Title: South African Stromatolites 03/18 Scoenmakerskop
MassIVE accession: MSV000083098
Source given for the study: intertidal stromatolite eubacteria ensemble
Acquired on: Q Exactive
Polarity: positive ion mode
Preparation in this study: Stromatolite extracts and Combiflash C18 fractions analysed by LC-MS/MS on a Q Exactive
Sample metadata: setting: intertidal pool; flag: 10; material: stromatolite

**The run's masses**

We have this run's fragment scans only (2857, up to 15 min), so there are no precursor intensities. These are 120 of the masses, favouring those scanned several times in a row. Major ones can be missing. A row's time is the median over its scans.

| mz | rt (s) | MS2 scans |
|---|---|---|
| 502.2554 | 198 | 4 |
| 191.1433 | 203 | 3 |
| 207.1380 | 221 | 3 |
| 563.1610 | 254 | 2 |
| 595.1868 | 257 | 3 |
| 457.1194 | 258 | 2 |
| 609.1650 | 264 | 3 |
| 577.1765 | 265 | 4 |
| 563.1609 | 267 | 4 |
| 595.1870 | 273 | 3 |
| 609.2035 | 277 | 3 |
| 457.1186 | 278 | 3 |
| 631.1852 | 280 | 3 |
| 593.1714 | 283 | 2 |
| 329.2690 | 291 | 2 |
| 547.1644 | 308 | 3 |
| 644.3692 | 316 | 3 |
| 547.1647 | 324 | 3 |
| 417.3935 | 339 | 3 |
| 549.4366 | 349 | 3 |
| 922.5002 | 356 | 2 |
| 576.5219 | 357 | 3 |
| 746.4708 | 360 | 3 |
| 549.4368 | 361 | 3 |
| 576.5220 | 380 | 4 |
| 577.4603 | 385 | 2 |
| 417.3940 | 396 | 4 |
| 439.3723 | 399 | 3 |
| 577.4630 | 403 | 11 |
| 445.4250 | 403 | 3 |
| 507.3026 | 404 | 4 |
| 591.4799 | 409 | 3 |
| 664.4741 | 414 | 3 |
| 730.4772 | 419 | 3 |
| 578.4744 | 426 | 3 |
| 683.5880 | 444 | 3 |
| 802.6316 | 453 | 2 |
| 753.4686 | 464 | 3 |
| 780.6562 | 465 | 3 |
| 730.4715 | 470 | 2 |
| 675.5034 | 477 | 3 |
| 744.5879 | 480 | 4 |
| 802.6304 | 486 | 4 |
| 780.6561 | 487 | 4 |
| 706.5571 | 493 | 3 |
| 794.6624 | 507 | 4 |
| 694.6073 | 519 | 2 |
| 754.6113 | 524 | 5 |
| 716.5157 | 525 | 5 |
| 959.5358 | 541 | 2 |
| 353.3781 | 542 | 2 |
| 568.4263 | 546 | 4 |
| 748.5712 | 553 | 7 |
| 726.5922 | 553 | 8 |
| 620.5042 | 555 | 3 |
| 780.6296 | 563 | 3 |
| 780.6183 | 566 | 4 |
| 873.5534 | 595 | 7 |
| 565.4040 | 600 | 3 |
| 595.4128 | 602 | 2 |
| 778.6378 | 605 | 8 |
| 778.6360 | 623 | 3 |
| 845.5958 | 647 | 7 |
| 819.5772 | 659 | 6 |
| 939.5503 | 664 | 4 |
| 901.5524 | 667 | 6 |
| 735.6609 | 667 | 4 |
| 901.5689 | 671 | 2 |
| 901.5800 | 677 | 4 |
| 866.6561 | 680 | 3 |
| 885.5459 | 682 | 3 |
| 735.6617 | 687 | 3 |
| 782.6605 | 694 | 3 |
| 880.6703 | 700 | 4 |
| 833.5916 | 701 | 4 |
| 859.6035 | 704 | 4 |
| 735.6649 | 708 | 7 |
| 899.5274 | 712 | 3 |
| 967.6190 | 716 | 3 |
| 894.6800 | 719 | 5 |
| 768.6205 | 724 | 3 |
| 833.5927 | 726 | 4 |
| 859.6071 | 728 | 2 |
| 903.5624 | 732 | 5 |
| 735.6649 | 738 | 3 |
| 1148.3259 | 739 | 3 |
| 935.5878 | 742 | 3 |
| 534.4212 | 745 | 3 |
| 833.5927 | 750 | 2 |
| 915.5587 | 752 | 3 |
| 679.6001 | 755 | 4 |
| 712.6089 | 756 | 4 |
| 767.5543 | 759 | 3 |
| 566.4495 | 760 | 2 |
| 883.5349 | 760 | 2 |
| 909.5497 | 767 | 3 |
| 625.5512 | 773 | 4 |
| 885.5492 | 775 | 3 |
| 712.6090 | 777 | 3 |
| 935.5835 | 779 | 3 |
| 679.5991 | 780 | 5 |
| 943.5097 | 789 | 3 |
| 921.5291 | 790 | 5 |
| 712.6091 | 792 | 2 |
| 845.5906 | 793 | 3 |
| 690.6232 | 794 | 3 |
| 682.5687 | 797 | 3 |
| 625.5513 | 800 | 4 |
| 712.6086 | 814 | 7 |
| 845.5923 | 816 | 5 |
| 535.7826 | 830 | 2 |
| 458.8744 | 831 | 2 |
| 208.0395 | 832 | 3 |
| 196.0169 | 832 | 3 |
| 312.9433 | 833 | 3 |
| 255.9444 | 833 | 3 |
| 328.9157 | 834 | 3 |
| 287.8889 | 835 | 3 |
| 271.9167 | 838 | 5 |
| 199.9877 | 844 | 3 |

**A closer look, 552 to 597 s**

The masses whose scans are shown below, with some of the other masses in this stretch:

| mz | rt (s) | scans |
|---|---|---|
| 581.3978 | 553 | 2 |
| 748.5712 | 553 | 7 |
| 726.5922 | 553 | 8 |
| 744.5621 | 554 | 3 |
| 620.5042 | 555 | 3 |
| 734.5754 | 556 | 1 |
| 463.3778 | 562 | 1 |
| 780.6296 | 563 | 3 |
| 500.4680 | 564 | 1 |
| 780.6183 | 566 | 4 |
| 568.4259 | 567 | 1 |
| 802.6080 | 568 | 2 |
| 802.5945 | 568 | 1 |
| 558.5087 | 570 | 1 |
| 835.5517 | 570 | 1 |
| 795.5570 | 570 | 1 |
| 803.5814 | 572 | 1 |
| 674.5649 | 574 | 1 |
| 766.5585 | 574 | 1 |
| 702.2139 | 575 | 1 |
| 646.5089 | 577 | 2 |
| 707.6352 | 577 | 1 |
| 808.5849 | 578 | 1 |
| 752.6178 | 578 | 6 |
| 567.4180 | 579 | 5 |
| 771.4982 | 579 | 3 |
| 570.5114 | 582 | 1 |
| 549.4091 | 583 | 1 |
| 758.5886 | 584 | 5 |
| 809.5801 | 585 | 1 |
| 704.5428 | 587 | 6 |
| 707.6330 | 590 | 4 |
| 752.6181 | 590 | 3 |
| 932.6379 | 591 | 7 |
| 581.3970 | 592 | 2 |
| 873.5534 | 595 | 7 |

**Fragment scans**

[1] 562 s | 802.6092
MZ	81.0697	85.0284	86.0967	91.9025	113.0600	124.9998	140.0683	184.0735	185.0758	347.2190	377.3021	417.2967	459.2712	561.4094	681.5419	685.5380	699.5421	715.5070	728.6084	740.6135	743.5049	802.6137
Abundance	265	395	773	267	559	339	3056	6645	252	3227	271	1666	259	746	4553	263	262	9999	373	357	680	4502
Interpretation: By mass alone: 113.0600 C6H9O2+, 86.0967 C5H12N+.

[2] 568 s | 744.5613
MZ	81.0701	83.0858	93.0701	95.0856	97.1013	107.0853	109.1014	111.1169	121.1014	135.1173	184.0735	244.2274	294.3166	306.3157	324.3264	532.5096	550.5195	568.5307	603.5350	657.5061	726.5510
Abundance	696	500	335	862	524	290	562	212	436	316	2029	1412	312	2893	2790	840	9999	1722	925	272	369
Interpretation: Ion formula C41H78NO10+; adduct and structure open. Likely class: Sphingolipids.
Peak formulas, by exact mass: 603.5350 = C39H71O4+ | 568.5307 = C35H70NO4+ | 550.5195 = C35H68NO3+ | 532.5096 = C35H66NO2+ | 324.3264 = C21H42NO+ | 306.3157 = C21H40N+ | 244.2274 = C14H30NO2+ | 121.1014 = C9H13+ | 109.1014 = C8H13+ | 97.1013 = C7H13+ | 95.0856 = C7H11+ | 83.0858 = C6H11+ | 81.0701 = C6H9+

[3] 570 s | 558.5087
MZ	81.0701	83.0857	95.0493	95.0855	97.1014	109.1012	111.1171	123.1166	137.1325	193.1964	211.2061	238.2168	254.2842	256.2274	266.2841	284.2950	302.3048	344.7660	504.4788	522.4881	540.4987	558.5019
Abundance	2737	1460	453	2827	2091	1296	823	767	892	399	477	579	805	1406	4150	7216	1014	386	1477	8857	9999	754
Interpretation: Probably Cer 33:0;O4, C33H67NO5, as [M+H]+.
Peak formulas, by exact mass: 540.4987 = C33H66NO4+ | 522.4881 = C33H64NO3+ | 504.4788 = C33H62NO2+ | 302.3048 = C18H40NO2+ | 284.2950 = C18H38NO+ | 266.2841 = C18H36N+ | 256.2274 = C15H30NO2+ | 254.2842 = C17H36N+ | 238.2168 = C15H28NO+ | 211.2061 = C14H27O+ | 137.1325 = C10H17+ | 123.1166 = C9H15+ | 111.1171 = C8H15+ | 109.1012 = C8H13+ | 97.1014 = C7H13+ | 95.0855 = C7H11+ | 95.0493 = C6H7O+ | 83.0857 = C6H11+ | 81.0701 = C6H9+

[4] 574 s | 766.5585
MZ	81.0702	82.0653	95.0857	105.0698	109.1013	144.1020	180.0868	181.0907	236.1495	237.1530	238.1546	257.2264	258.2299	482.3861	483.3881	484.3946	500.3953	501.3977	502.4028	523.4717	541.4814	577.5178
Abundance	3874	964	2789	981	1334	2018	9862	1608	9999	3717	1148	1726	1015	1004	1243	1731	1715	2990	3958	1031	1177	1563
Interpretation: Ion formula probably C40H81NO10P+. Likely class: Glycerophospholipids. This scan alone may not settle the call.
Peak formulas, by exact mass: 577.5178 = C37H69O4+ | 541.4814 = C33H65O5+ | 523.4717 = C33H63O4+ | 502.4028 = C28H57NO4P+ | 500.3953 = C28H54NO6+ | 482.3861 = C28H52NO5+ | 257.2264 = C19H29+ | 236.1495 = C10H22NO5+ | 180.0868 = C6H14NO5+ | 109.1013 = C8H13+ | 105.0698 = C8H9+ | 95.0857 = C7H11+ | 81.0702 = C6H9+

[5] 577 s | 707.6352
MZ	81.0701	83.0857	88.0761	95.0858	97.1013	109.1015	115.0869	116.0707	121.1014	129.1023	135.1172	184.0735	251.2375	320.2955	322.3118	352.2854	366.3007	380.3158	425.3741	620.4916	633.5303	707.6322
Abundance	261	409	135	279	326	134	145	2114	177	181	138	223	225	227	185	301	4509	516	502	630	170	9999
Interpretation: By mass alone: 116.0707 C5H10NO2+, 97.1013 C7H13+, 95.0858 C7H11+, 83.0857 C6H11+, 81.0701 C6H9+.

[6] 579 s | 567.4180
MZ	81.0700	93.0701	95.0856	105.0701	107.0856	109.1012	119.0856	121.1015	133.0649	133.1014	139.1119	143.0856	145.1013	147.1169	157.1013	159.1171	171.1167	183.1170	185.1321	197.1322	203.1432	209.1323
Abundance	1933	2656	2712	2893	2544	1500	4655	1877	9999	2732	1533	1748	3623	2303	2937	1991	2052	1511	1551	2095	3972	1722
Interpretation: C40H55O2+; most likely C40H54O2 as [M+H]+. No structure assigned. Likely class: Prenol lipids.
Structure candidates for C40H54O2 [M+H]+, most likely first: 3'-Hydroxyechinenone, CC(C=CC=C(C)C=CC1=C(C)CC(O)CC1(C)C)=CC=CC=C(C)C=CC=C(C)C=CC1=C(C)C(=O)CCC1(C)C: 0.17 | 4'-hydroxyechinenone, CC(C=CC=C(C)C=CC1=C(C)C(=O)CCC1(C)C)=CC=CC=C(C)C=CC=C(C)C=CC1=C(C)C(O)CCC1(C)C: 0.10 | CC(C=CC=C(C)C=CC1=C(C)C(=O)CCC1(C)C)=CC=CC=C(C)C=CC=C(C)C=CC1=C(C)CCC(O)C1(C)C: 0.04 | other: 0.69
Peak formulas, by exact mass: 209.1323 = C16H17+ | 203.1432 = C14H19O+ | 197.1322 = C15H17+ | 185.1321 = C14H17+ | 183.1170 = C14H15+ | 171.1167 = C13H15+ | 159.1171 = C12H15+ | 157.1013 = C12H13+ | 147.1169 = C11H15+ | 145.1013 = C11H13+ | 143.0856 = C11H11+ | 139.1119 = C9H15O+ | 133.1014 = C10H13+ | 133.0649 = C9H9O+ | 121.1015 = C9H13+ | 119.0856 = C9H11+ | 109.1012 = C8H13+ | 107.0856 = C8H11+ | 105.0701 = C8H9+ | 95.0856 = C7H11+ | 93.0701 = C7H9+ | 81.0700 = C6H9+

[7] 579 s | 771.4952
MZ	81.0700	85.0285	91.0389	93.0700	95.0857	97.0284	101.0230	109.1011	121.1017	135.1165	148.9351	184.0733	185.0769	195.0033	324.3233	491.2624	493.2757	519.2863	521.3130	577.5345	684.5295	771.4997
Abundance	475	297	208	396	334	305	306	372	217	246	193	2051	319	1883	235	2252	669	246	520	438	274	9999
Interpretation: By mass alone: 135.1165 C10H15+, 121.1017 C9H13+, 109.1011 C8H13+, 101.0230 C4H5O3+, 95.0857 C7H11+, 93.0700 C7H9+, 91.0389 C3H7O3+, 85.0285 C4H5O2+, 81.0700 C6H9+.

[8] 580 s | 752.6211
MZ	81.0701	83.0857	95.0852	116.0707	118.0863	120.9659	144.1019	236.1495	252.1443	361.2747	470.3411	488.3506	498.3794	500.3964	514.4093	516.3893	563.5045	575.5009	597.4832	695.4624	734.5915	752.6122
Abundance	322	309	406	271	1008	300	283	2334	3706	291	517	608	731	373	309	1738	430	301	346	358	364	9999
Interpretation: By mass alone: 118.0863 C5H12NO2+, 116.0707 C5H10NO2+, 95.0852 C7H11+, 83.0857 C6H11+, 81.0701 C6H9+.

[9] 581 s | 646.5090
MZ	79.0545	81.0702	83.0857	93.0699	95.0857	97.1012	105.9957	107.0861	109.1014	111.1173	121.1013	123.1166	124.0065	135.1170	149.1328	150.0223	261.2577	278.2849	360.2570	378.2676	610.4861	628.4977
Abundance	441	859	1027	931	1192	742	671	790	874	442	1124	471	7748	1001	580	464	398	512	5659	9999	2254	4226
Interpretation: C36H72NO6S+; most likely C36H71NO6S as [M+H]+. No structure assigned.
Structure candidates for C36H71NO6S [M+H]+, most likely first: CC(C)CCCCCCCCCCCC=CC(O)C(CS(=O)(=O)O)NC(=O)CC(O)CCCCCCCCCCCC(C)C (in silico): 0.15 | CCCCCCCCCCCCCCC=CC(O)C(CS(=O)(=O)O)NC(=O)C(O)CCCCCCCCCCCCCCC: 0.05 | other: 0.80
Peak formulas, by exact mass: 628.4977 = C36H70NO5S+ | 610.4861 = C36H68NO4S+ | 378.2676 = C19H40NO4S+ | 360.2570 = C19H38NO3S+ | 278.2849 = C19H36N+ | 150.0223 = C4H8NO3S+ | 149.1328 = C11H17+ | 135.1170 = C10H15+ | 124.0065 = C2H6NO3S+ | 123.1166 = C9H15+ | 121.1013 = C9H13+ | 111.1173 = C8H15+ | 109.1014 = C8H13+ | 107.0861 = C8H11+ | 105.9957 = C2H4NO2S+ | 97.1012 = C7H13+ | 95.0857 = C7H11+ | 93.0699 = C7H9+ | 83.0857 = C6H11+ | 81.0702 = C6H9+ | 79.0545 = C6H7+

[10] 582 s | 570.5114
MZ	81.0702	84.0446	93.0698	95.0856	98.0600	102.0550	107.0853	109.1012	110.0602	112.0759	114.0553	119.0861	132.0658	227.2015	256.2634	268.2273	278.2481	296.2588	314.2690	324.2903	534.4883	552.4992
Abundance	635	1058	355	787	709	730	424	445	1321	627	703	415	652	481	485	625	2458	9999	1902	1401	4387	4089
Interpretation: A weak lead: Cer 34:1;O4, C34H67NO5, [M+H]+.
Peak formulas, by exact mass: 552.4992 = C34H66NO4+ | 534.4883 = C34H64NO3+ | 324.2903 = C20H38NO2+ | 314.2690 = C18H36NO3+ | 296.2588 = C18H34NO2+ | 278.2481 = C18H32NO+ | 268.2273 = C16H30NO2+ | 256.2634 = C16H34NO+ | 227.2015 = C14H27O2+ | 132.0658 = C5H10NO3+ | 119.0861 = C9H11+ | 114.0553 = C5H8NO2+ | 112.0759 = C6H10NO+ | 110.0602 = C6H8NO+ | 109.1012 = C8H13+ | 107.0853 = C8H11+ | 102.0550 = C4H8NO2+ | 98.0600 = C5H8NO+ | 95.0856 = C7H11+ | 84.0446 = C4H6NO+ | 81.0702 = C6H9+

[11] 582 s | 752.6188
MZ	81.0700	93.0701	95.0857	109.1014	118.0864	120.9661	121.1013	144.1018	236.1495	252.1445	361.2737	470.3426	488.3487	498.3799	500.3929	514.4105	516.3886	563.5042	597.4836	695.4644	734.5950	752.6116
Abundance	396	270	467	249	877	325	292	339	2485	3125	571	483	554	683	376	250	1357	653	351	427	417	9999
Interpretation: By mass alone: 121.1013 C9H13+, 118.0864 C5H12NO2+, 109.1014 C8H13+, 95.0857 C7H11+, 93.0701 C7H9+, 81.0700 C6H9+.

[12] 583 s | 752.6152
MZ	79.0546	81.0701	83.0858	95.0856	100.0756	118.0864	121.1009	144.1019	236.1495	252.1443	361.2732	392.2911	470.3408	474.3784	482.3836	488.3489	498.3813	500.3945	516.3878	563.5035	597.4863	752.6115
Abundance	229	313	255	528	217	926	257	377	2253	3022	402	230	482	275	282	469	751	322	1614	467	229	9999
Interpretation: By mass alone: 121.1009 C9H13+, 118.0864 C5H12NO2+, 95.0856 C7H11+, 83.0858 C6H11+, 81.0701 C6H9+, 79.0546 C6H7+. Candidate ion formulas, none certain: C43H82N3O7+ 0.10.

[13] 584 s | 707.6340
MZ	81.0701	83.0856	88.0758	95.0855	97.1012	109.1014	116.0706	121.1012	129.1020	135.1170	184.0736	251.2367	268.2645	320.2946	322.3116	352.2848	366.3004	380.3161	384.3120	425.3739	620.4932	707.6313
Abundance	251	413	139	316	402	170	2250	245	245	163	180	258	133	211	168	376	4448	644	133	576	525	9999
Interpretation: By mass alone: 121.1012 C9H13+, 116.0706 C5H10NO2+, 97.1012 C7H13+, 95.0855 C7H11+, 83.0856 C6H11+, 81.0701 C6H9+.

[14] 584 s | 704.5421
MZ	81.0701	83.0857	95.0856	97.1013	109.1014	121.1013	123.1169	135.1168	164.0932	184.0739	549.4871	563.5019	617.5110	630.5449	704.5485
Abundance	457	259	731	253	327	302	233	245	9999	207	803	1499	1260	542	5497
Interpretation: By mass alone: 164.0932 C7H10N5+, 95.0856 C7H11+.

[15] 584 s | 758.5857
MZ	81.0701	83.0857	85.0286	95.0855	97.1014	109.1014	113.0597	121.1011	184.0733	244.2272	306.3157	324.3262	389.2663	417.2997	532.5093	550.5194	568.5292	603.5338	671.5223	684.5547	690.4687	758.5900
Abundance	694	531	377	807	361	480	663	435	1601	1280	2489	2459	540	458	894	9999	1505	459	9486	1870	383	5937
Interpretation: By mass alone: 113.0597 C6H9O2+, 95.0855 C7H11+, 83.0857 C6H11+, 81.0701 C6H9+. Candidate ion formulas, none certain: C46H81NO5P+ 0.19.

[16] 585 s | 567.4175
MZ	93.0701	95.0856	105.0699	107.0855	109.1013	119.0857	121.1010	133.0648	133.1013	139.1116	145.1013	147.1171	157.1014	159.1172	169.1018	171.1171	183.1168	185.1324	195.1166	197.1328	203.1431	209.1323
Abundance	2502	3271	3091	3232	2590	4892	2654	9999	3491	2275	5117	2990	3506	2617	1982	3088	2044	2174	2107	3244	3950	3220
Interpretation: C40H55O2+; most likely C40H54O2 as [M+H]+. No structure assigned. Likely class: Prenol lipids.
Structure candidates for C40H54O2 [M+H]+, most likely first: 3'-Hydroxyechinenone, CC(C=CC=C(C)C=CC1=C(C)CC(O)CC1(C)C)=CC=CC=C(C)C=CC=C(C)C=CC1=C(C)C(=O)CCC1(C)C: 0.17 | 4'-hydroxyechinenone, CC(C=CC=C(C)C=CC1=C(C)C(=O)CCC1(C)C)=CC=CC=C(C)C=CC=C(C)C=CC1=C(C)C(O)CCC1(C)C: 0.10 | CC(C=CC=C(C)C=CC1=C(C)C(=O)CCC1(C)C)=CC=CC=C(C)C=CC=C(C)C=CC1=C(C)CCC(O)C1(C)C: 0.04 | other: 0.69
Peak formulas, by exact mass: 209.1323 = C16H17+ | 203.1431 = C14H19O+ | 197.1328 = C15H17+ | 195.1166 = C15H15+ | 185.1324 = C14H17+ | 183.1168 = C14H15+ | 171.1171 = C13H15+ | 169.1018 = C13H13+ | 159.1172 = C12H15+ | 157.1014 = C12H13+ | 147.1171 = C11H15+ | 145.1013 = C11H13+ | 139.1116 = C9H15O+ | 133.1013 = C10H13+ | 133.0648 = C9H9O+ | 121.1010 = C9H13+ | 119.0857 = C9H11+ | 109.1013 = C8H13+ | 107.0855 = C8H11+ | 105.0699 = C8H9+ | 95.0856 = C7H11+ | 93.0701 = C7H9+

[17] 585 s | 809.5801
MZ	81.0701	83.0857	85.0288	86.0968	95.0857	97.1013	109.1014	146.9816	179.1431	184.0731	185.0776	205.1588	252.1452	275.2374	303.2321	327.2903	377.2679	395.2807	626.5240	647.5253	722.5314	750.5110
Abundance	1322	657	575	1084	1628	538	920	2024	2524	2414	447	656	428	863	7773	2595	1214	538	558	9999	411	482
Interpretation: Losses from the precursor: C6H10O5 to 647.5253. By mass alone: 109.1014 C8H13+, 97.1013 C7H13+, 95.0857 C7H11+, 86.0968 C5H12N+, 85.0288 C4H5O2+, 83.0857 C6H11+, 81.0701 C6H9+.

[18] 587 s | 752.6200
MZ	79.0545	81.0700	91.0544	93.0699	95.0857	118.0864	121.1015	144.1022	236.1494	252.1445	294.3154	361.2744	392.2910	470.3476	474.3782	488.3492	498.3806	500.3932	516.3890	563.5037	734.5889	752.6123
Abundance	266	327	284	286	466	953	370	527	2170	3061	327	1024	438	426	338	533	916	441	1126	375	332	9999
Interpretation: By mass alone: 144.1022 C7H14NO2+, 121.1015 C9H13+, 118.0864 C5H12NO2+, 95.0857 C7H11+, 93.0699 C7H9+, 91.0544 C7H7+, 81.0700 C6H9+, 79.0545 C6H7+.

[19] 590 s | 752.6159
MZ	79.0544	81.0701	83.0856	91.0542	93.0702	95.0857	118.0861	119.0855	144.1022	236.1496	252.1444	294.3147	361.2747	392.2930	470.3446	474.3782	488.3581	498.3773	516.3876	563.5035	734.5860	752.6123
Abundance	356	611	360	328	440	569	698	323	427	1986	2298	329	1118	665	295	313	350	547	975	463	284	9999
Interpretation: By mass alone: 144.1022 C7H14NO2+, 119.0855 C9H11+, 118.0861 C5H12NO2+, 95.0857 C7H11+, 93.0702 C7H9+, 91.0542 C7H7+, 83.0856 C6H11+, 81.0701 C6H9+, 79.0544 C6H7+.

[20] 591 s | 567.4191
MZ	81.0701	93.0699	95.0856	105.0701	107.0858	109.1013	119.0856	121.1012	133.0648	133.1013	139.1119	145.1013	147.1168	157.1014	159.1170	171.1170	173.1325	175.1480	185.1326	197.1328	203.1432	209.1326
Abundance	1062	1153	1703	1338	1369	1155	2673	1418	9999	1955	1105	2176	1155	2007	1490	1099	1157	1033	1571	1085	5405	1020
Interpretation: C40H55O2+; most likely C40H54O2 as [M+H]+. No structure assigned. Likely class: Prenol lipids.
Structure candidates for C40H54O2 [M+H]+, most likely first: 3'-Hydroxyechinenone, CC(C=CC=C(C)C=CC1=C(C)CC(O)CC1(C)C)=CC=CC=C(C)C=CC=C(C)C=CC1=C(C)C(=O)CCC1(C)C: 0.17 | 4'-hydroxyechinenone, CC(C=CC=C(C)C=CC1=C(C)C(=O)CCC1(C)C)=CC=CC=C(C)C=CC=C(C)C=CC1=C(C)C(O)CCC1(C)C: 0.10 | CC(C=CC=C(C)C=CC1=C(C)C(=O)CCC1(C)C)=CC=CC=C(C)C=CC=C(C)C=CC1=C(C)CCC(O)C1(C)C: 0.04 | other: 0.69
Peak formulas, by exact mass: 209.1326 = C16H17+ | 203.1432 = C14H19O+ | 197.1328 = C15H17+ | 185.1326 = C14H17+ | 175.1480 = C13H19+ | 173.1325 = C13H17+ | 171.1170 = C13H15+ | 159.1170 = C12H15+ | 157.1014 = C12H13+ | 147.1168 = C11H15+ | 145.1013 = C11H13+ | 139.1119 = C9H15O+ | 133.1013 = C10H13+ | 133.0648 = C9H9O+ | 121.1012 = C9H13+ | 119.0856 = C9H11+ | 109.1013 = C8H13+ | 107.0858 = C8H11+ | 105.0701 = C8H9+ | 95.0856 = C7H11+ | 93.0699 = C7H9+ | 81.0701 = C6H9+

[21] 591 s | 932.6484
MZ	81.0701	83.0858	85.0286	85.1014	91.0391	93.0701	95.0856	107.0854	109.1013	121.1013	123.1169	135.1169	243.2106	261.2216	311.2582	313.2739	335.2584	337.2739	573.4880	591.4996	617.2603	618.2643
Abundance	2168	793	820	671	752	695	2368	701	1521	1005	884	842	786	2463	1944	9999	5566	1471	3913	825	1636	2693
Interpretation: By mass alone: 135.1169 C10H15+, 123.1169 C9H15+, 121.1013 C9H13+, 109.1013 C8H13+, 107.0854 C8H11+, 95.0856 C7H11+, 93.0701 C7H9+, 91.0391 C3H7O3+, 85.1014 C6H13+, 85.0286 C4H5O2+, 83.0858 C6H11+, 81.0701 C6H9+.

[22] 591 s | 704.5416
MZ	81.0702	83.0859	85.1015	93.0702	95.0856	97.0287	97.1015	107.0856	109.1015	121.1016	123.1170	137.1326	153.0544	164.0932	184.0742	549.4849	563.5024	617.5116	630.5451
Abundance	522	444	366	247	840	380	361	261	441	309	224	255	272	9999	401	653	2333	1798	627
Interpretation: By mass alone: 164.0932 C7H10N5+, 95.0856 C7H11+, 81.0702 C6H9+.

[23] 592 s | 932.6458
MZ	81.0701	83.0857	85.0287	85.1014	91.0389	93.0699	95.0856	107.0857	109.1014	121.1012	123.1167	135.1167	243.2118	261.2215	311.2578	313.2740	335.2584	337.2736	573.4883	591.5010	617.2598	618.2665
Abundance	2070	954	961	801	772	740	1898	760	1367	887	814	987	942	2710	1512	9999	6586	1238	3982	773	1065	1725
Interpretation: By mass alone: 135.1167 C10H15+, 123.1167 C9H15+, 121.1012 C9H13+, 109.1014 C8H13+, 107.0857 C8H11+, 95.0856 C7H11+, 93.0699 C7H9+, 91.0389 C3H7O3+, 85.1014 C6H13+, 85.0287 C4H5O2+, 83.0857 C6H11+, 81.0701 C6H9+.

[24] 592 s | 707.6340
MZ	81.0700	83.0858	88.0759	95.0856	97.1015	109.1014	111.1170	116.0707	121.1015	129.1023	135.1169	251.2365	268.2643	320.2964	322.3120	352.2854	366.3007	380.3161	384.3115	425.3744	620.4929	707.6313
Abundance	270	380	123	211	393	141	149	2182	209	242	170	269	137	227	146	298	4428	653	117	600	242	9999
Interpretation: By mass alone: 129.1023 C6H13N2O+, 116.0707 C5H10NO2+, 97.1015 C7H13+, 83.0858 C6H11+, 81.0700 C6H9+.

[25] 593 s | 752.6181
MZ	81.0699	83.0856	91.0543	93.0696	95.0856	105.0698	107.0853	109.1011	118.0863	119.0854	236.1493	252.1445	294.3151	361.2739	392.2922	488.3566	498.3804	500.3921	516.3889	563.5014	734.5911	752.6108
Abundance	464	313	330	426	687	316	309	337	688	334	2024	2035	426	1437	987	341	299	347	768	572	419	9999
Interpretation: By mass alone: 119.0854 C9H11+, 118.0863 C5H12NO2+, 109.1011 C8H13+, 107.0853 C8H11+, 105.0698 C8H9+, 95.0856 C7H11+, 93.0696 C7H9+, 91.0543 C7H7+, 83.0856 C6H11+, 81.0699 C6H9+. Candidate ion formulas, none certain: C43H82N3O7+ 0.10.

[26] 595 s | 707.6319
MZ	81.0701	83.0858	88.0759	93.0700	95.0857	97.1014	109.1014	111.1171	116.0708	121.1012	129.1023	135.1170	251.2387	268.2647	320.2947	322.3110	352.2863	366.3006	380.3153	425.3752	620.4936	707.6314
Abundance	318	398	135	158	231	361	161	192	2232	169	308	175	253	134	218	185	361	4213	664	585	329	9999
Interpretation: By mass alone: 129.1023 C6H13N2O+, 116.0708 C5H10NO2+, 97.1014 C7H13+, 95.0857 C7H11+, 83.0858 C6H11+, 81.0701 C6H9+. Candidate ion formulas, none certain: C43H83N2O5+ 0.22.

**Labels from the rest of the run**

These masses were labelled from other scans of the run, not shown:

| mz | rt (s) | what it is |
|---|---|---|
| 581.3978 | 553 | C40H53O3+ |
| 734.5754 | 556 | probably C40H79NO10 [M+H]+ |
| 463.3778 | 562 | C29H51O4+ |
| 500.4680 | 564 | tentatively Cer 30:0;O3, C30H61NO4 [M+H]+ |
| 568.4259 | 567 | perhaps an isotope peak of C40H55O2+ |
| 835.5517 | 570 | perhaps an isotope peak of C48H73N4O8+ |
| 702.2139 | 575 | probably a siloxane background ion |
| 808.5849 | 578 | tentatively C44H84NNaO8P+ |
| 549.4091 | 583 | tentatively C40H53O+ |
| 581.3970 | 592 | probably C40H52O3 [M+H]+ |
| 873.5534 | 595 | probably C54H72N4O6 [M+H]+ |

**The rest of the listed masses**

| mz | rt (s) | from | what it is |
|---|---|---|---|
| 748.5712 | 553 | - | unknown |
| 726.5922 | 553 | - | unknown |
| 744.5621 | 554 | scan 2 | C41H78NO10+ |
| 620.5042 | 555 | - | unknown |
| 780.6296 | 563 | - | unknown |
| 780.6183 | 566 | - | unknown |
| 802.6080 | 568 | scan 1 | unknown |
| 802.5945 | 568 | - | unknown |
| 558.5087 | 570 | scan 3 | likely Cer 33:0;O4, C33H67NO5 [M+H]+ |
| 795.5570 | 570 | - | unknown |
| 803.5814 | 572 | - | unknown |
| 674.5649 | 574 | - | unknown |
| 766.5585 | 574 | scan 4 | tentatively C40H81NO10P+ |
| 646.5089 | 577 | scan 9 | probably C36H71NO6S [M+H]+ |
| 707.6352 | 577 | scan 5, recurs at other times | unknown (perhaps background, or a peak's tail) |
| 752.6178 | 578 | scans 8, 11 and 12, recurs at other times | unknown (perhaps background, or a peak's tail) |
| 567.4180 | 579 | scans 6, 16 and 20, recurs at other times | probably C40H54O2 [M+H]+ (perhaps background, or a peak's tail) |
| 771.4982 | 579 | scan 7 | unknown |
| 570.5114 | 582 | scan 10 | tentatively Cer 34:1;O4, C34H67NO5 [M+H]+ |
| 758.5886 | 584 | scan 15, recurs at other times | unknown (perhaps background, or a peak's tail) |
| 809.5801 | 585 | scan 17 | unknown |
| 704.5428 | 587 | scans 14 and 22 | unknown |
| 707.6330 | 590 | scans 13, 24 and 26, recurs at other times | unknown (perhaps background, or a peak's tail) |
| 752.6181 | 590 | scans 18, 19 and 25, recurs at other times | unknown (perhaps background, or a peak's tail) |
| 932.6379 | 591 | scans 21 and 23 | unknown |